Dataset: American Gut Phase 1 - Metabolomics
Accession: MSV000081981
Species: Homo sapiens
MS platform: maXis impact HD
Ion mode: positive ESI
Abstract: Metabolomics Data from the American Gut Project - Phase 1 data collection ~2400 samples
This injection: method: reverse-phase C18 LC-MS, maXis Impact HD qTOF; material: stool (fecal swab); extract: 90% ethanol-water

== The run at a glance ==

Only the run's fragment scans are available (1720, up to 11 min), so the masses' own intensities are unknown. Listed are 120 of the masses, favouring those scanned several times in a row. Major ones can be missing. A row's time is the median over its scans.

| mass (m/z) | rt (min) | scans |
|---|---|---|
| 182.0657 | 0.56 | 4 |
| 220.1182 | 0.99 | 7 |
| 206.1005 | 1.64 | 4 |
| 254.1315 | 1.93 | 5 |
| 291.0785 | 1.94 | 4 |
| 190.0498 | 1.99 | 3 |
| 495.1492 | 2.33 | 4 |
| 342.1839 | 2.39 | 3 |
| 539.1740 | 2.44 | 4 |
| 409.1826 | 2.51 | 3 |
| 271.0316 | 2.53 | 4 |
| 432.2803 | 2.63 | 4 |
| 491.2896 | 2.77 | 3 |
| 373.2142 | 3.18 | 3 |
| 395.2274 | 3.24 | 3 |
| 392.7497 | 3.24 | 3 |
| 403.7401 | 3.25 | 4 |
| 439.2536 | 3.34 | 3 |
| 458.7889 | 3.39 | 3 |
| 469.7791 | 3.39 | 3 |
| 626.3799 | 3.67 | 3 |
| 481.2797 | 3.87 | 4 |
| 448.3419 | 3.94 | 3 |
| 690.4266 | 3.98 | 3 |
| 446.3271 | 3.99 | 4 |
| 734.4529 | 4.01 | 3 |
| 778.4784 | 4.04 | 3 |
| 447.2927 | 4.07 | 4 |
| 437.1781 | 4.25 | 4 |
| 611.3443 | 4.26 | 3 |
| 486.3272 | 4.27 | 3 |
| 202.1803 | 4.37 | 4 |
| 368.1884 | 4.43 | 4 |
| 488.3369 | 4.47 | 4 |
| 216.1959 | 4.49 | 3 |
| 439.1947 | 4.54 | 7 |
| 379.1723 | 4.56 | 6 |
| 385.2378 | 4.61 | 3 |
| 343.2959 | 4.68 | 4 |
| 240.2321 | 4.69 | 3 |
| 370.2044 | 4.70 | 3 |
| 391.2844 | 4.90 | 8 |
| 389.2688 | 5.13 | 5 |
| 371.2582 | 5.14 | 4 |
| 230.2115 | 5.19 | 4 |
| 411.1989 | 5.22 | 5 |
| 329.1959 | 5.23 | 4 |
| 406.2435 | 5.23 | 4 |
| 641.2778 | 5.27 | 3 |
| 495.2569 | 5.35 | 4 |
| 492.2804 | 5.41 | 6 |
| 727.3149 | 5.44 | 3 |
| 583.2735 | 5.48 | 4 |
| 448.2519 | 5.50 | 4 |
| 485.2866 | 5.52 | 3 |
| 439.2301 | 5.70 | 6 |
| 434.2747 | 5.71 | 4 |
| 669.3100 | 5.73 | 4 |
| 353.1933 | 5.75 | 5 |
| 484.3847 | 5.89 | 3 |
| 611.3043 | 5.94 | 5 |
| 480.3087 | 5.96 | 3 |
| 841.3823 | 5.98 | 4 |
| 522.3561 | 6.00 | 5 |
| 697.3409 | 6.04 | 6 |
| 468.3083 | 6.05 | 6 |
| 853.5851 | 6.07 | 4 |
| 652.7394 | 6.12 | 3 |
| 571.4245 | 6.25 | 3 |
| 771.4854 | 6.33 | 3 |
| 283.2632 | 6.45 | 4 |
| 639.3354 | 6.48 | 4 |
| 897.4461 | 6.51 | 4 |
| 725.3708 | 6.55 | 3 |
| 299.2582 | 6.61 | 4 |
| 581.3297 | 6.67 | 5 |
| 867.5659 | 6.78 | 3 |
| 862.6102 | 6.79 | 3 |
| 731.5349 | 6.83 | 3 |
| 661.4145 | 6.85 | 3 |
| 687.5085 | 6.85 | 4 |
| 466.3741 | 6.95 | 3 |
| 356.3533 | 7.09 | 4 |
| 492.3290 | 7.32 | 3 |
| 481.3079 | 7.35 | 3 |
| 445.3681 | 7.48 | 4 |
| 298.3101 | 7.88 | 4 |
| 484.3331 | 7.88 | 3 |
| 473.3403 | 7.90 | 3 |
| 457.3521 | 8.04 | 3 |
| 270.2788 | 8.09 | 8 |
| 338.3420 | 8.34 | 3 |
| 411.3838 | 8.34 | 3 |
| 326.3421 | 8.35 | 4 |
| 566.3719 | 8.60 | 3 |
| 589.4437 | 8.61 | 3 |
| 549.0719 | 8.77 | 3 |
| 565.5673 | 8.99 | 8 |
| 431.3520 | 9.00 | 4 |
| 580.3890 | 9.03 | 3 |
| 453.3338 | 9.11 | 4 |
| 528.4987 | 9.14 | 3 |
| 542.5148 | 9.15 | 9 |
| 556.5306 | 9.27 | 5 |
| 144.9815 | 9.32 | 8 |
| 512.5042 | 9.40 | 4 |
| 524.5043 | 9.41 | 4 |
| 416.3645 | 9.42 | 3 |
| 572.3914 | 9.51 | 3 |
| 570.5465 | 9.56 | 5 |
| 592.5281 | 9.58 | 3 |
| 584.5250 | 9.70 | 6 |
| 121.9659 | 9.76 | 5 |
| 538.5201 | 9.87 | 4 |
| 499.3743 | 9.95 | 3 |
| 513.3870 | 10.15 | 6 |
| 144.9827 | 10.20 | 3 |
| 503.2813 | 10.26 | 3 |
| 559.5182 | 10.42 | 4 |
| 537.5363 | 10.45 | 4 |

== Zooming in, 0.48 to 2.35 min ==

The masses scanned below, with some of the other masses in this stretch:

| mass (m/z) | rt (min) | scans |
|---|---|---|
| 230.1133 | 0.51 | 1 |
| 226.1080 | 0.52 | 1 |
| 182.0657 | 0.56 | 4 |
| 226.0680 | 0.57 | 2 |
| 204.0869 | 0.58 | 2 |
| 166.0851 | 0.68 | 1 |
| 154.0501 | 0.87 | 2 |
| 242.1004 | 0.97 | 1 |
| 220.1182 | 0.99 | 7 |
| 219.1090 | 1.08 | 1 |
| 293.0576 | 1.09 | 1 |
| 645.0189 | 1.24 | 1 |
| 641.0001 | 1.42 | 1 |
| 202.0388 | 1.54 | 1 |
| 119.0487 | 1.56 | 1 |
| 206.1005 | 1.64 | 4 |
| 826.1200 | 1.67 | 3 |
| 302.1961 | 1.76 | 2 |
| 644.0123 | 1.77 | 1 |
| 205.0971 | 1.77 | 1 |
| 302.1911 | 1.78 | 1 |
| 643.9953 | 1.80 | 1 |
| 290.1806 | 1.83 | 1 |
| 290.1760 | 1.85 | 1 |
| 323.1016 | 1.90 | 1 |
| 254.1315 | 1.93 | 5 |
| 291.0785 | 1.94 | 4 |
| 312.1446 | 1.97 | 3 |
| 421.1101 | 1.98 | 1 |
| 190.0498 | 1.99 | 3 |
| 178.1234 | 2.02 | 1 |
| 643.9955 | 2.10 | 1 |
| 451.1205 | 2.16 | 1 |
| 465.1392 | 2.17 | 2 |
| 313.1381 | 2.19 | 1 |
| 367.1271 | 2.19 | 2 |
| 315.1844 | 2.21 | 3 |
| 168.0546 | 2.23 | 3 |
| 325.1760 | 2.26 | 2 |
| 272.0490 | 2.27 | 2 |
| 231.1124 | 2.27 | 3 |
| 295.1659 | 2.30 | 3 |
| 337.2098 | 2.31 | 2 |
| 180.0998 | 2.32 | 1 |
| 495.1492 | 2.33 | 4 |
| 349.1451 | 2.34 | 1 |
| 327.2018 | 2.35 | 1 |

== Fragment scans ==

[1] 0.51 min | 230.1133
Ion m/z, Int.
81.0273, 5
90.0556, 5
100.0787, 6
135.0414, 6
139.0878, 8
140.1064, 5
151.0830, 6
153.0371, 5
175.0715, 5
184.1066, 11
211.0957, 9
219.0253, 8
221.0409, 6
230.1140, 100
Best ion formula, uncertain: C9H16N3O4+. The call may need more than this one scan.

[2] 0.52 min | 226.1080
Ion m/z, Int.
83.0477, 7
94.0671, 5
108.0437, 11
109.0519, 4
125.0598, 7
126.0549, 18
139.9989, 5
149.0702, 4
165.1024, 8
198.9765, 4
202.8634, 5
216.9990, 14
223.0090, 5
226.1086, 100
Composition C11H16NO4+; not identified further. A better scan would help confirm this.

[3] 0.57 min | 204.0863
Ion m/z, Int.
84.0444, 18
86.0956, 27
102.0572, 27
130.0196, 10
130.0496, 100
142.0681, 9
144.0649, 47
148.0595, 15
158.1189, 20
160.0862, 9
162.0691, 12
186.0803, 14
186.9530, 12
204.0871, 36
Tentatively 2-(propanoylamino)pentanedioic acid, CCC(=O)NC(CCC(=O)O)C(=O)O or a related isomer (C8H13NO5, [M+H]+). Likely class: Carboxylic acids and derivatives. A better scan would help confirm this.
Peak assignments:
- 84.0444 C4H6NO+
- 86.0956 C5H12N+
- 130.0496 C5H8NO3+ (C3H6O2 lost)
- 144.0649 C6H10NO3+ (C2H4O2 lost)
- 148.0595 C5H10NO4+ (C3H4O lost)
- 204.0871 C8H14NO5+ precursor
Ranked candidates for C8H13NO5 [M+H]+:
- 2-(propanoylamino)pentanedioic acid, CCC(=O)NC(CCC(=O)O)C(=O)O, p=0.38
- something else, p=0.62

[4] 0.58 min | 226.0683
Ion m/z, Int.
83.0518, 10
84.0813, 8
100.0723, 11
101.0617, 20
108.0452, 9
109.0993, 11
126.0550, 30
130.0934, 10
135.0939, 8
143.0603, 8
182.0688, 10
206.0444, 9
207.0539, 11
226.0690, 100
Comes out with scan 3, and together they fit one molecule, C8H13NO5, as [M+H]+ there and [M+Na]+ here. That would make the ion C8H13NNaO5+.

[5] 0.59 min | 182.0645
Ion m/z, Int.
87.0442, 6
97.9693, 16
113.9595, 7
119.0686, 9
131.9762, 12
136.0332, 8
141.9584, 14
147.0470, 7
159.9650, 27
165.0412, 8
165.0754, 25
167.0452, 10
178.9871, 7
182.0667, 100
Not annotated.

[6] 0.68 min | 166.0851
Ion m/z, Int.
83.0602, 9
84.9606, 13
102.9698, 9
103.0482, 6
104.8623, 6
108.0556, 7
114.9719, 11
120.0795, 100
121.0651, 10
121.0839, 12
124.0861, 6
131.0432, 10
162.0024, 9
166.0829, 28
Mass differences fit CH2O2 to 120.0795. By mass alone: 121.0651 C8H9O+, 108.0556 C5H6N3+.

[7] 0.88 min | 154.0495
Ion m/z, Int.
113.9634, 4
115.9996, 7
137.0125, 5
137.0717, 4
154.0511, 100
Best ion formula, uncertain: C7H8NO3+. A better scan would help confirm this.

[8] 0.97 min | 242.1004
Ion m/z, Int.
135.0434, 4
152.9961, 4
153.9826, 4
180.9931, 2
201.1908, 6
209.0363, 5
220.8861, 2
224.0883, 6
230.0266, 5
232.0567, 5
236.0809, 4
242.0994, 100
Composition C9H17NNaO5+; not identified further. This ion alone may not settle the call.

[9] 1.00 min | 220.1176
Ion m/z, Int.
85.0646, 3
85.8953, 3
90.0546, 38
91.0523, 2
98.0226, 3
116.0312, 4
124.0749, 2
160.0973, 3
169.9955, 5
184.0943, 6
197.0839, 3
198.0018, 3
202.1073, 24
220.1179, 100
[M+H]+ of C9H17NO5, probably pantothenic acid, CC(C)(CO)C(O)C(=O)NCCC(=O)O. Likely class: Organooxygen compounds. A better scan would help confirm this.
Peak assignments:
- 85.0646 C5H9O+
- 90.0546 C3H8NO2+
- 124.0749 C7H10NO+
- 160.0973 C7H14NO3+ (*CNC(=O)C(O)C(C)(C)CO)
- 202.1073 C9H16NO4+ (H2O lost)
- 220.1179 C9H18NO5+ precursor
Ranked candidates for C9H17NO5 [M+H]+:
- pantothenic acid, CC(C)(CO)C(O)C(=O)NCCC(=O)O, p=0.86
- something else, p=0.14

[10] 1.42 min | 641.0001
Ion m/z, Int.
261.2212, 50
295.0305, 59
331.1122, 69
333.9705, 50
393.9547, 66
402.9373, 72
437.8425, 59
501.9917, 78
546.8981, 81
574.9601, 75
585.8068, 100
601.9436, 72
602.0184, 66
Likely inorganic or metal-containing ion.

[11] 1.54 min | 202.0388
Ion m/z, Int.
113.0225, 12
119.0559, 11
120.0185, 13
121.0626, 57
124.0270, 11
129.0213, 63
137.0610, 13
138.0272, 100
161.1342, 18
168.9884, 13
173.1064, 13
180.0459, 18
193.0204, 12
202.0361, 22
Unknown.

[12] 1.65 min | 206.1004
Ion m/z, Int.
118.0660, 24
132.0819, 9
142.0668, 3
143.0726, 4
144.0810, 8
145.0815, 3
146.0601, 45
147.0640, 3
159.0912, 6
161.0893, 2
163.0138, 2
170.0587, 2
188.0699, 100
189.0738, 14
[M+H]+ of C11H12N2O2, probably Tryptophan, NC(Cc1c[nH]c2ccccc12)C(=O)O. Likely class: Indoles and derivatives. The selected precursor is its M+1 isotope peak.

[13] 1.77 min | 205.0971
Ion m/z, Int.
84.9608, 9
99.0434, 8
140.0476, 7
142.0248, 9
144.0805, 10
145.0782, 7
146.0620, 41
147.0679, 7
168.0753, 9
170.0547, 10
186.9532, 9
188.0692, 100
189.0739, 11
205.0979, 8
Composition C11H13N2O2+; not identified further. A better scan would help confirm this.

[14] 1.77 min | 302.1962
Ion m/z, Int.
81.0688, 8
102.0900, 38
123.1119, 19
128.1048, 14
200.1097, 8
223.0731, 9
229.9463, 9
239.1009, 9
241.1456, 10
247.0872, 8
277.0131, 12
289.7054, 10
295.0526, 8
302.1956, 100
Composition C15H28NO5+; not identified further. A better scan would help confirm this.

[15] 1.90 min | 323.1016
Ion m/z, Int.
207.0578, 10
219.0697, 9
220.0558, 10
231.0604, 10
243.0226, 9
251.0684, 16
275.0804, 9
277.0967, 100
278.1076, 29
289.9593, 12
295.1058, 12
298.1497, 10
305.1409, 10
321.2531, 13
Ion C18H15N2O4+, likely [M+H]+ of C18H14N2O4; structure open. A better scan would help confirm this.
Peak assignments:
- 275.0804 C17H11N2O2+ (CH4O2 lost)
- 277.0967 C17H13N2O2+ (CH2O2 lost)

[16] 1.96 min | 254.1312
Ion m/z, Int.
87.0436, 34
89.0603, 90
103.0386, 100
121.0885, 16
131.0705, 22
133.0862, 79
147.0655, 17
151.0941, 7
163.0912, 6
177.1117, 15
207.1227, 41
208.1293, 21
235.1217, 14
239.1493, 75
No annotation.

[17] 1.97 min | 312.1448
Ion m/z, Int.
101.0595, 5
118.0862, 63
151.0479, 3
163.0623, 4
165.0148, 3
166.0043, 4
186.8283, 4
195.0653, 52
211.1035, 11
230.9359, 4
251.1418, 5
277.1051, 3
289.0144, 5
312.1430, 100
Best ion formula, uncertain: C15H22NO6+. A better scan would help confirm this.
Peak assignments:
- 101.0595 C5H9O2+
- 118.0862 C5H12NO2+
- 195.0653 C10H11O4+
- 312.1430 C15H22NO6+ precursor

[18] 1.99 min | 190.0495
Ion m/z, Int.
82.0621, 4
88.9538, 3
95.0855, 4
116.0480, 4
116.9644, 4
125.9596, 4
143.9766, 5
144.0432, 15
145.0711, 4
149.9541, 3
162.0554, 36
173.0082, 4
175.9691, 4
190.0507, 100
Composition C10H8NO3+; not identified further. A better scan would help confirm this.

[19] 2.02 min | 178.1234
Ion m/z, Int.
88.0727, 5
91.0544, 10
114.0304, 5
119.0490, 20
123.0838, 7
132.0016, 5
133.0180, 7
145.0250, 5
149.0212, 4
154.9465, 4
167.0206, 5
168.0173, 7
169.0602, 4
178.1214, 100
Composition C11H16NO+; not identified further. A better scan would help confirm this.

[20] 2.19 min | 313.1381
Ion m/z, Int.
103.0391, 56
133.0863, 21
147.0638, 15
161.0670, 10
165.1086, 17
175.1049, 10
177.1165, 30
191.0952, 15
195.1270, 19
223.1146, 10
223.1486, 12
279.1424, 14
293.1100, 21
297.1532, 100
Best ion formula, uncertain: C14H21N2O6+. A better scan would help confirm this.

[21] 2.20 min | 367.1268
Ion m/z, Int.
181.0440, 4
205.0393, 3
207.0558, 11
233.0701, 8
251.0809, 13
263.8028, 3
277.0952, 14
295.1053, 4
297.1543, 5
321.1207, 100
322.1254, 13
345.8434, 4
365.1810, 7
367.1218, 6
Ion C18H18F3N2O3+, likely [M+H]+ of C18H17F3N2O3; structure open. A better scan would help confirm this.
Peak assignments:
- 207.0558 C10H8FN2O2+
- 233.0701 C15H9N2O+
- 251.0809 C15H11N2O2+
- 277.0952 C15H12F3N2+ (C3H6O3 lost)
- 321.1207 C17H16F3N2O+ (CH2O2 lost)
- 367.1218 C18H18F3N2O3+ precursor
Ranked candidates for C18H17F3N2O3 [M+H]+:
- Ridogrel, O=C(O)CCCCON=C(c1cccnc1)c1cccc(C(F)(F)F)c1, p=0.25
- something else, p=0.75

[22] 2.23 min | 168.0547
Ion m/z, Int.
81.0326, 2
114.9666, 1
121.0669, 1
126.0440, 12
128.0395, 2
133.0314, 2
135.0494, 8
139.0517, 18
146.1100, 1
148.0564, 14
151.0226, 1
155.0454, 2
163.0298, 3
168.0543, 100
Mass differences fit C2H2O to 126.0440. By mass alone: 155.0454 C6H7N2O3+.

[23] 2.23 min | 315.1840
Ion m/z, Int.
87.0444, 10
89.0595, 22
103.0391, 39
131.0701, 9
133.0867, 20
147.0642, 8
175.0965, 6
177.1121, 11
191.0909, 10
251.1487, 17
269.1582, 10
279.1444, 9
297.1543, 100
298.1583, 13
Likely magnesium adduct ion: MgC15H31O3S+.

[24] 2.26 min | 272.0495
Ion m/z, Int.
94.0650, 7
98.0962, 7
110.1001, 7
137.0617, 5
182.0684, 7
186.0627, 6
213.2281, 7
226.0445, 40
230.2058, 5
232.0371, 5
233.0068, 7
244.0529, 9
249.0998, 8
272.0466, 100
Mass differences fit CH2O2 to 226.0445.

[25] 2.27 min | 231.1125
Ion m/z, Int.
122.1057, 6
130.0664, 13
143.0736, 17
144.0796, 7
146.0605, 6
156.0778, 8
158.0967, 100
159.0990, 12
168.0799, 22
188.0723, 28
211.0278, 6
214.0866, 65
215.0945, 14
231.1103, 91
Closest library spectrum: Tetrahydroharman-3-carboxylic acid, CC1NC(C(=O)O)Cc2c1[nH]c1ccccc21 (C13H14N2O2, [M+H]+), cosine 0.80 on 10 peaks; too weak to name it. Tentative formulas, best first: C13H15N2O2+ 0.97. The first would be C13H14N2O2 as [M+H]+. Under C13H15N2O2+: assigned product ions: 214.0866 C13H12NO2+, 168.0799 C12H10N+, 158.0967 C11H12N+, 146.0605 C9H8NO+. Mass differences fit NH3 to 214.0866.

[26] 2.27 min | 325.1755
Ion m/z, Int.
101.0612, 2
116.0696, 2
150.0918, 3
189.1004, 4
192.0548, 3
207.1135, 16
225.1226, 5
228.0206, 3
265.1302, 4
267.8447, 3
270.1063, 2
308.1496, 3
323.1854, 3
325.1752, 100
Best ion formula, uncertain: C16H25N2O5+.

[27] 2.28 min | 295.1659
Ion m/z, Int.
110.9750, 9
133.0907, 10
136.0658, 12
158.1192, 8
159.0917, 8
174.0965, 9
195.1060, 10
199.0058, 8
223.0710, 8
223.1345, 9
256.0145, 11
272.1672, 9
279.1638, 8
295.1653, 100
Composition C15H23N2O4+; not identified further. A better scan would help confirm this.

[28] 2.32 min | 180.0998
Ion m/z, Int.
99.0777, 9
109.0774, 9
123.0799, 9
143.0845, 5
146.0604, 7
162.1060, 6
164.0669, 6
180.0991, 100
Best ion formula, uncertain: C8H15NNaO2+. A better scan would help confirm this.

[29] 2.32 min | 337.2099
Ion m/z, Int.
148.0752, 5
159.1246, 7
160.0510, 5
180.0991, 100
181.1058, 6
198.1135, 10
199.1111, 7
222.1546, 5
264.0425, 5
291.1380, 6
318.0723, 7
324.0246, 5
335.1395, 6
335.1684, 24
Best ion formula, uncertain: C16H30N2NaO4+. A better scan would help confirm this.
Peak assignments:
- 148.0752 C9H10NO+
- 180.0991 C8H15NNaO2+
- 199.1111 C14H15O+

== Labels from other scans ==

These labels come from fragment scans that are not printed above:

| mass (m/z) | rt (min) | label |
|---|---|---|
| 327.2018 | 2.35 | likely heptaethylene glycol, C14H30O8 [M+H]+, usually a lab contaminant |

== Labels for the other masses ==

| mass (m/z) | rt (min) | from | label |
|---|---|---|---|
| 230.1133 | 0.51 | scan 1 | tentatively C9H16N3O4+ |
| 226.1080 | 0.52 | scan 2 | probably C11H16NO4+ |
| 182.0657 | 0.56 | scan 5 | unknown |
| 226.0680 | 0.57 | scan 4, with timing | probably [M+Na]+ of the molecule that gives 204.0869 (tentatively 2-(propanoylamino)pentanedioic acid or an isomer) |
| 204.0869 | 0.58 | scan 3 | tentatively 2-(propanoylamino)pentanedioic acid or an isomer, C8H13NO5 [M+H]+ |
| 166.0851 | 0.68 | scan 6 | unknown |
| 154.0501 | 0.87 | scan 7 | tentatively C7H8NO3+ |
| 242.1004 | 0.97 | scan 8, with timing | probably [M+Na]+ of the molecule that gives 220.1182 (likely pantothenic acid) |
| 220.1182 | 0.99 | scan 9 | likely pantothenic acid, C9H17NO5 [M+H]+ |
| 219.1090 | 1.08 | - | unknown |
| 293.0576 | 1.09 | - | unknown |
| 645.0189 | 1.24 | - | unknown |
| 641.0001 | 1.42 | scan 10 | probably an inorganic or metal-containing ion |
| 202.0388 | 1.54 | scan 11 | unknown |
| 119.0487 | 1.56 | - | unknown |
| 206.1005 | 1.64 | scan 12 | perhaps an isotope peak of C11H13N2O2+ |
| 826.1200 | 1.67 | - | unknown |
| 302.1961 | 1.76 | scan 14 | probably C15H28NO5+ |
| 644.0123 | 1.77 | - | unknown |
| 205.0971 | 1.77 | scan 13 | probably C11H13N2O2+ |
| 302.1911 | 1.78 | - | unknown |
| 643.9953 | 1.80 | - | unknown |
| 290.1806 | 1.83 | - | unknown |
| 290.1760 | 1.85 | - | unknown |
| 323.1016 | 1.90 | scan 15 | probably C18H14N2O4 [M+H]+ |
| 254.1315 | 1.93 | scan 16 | unknown |
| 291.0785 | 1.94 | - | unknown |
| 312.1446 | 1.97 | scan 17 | tentatively C15H22NO6+ |
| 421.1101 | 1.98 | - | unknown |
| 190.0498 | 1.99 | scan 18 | probably C10H8NO3+ |
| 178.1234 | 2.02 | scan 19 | probably C11H16NO+ |
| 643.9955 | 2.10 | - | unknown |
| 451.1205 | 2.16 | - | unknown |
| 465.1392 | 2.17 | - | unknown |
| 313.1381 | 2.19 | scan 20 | tentatively C14H21N2O6+ |
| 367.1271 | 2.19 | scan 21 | probably C18H17F3N2O3 [M+H]+ |
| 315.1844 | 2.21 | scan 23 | probably a magnesium adduct ion, in a PEG-type series, so probably a contaminant |
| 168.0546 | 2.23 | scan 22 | unknown |
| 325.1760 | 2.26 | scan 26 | tentatively C16H25N2O5+ |
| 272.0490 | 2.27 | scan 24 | unknown |
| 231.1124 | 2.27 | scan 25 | unknown |
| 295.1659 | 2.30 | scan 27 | probably C15H23N2O4+ |
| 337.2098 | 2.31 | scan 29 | tentatively C16H30N2NaO4+ |
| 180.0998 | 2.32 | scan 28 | tentatively C8H15NNaO2+ |
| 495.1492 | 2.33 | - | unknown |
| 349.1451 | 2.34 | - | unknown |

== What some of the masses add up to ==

- At 0.58 min, 2 masses probably come from one molecule, tentatively 2-(propanoylamino)pentanedioic acid or an isomer (C8H13NO5): 204.0869 [M+H]+ and 226.0680 [M+Na]+.
- At 0.99 min, 2 masses probably come from one molecule, likely pantothenic acid (C9H17NO5): 220.1182 [M+H]+ and 242.1004 [M+Na]+.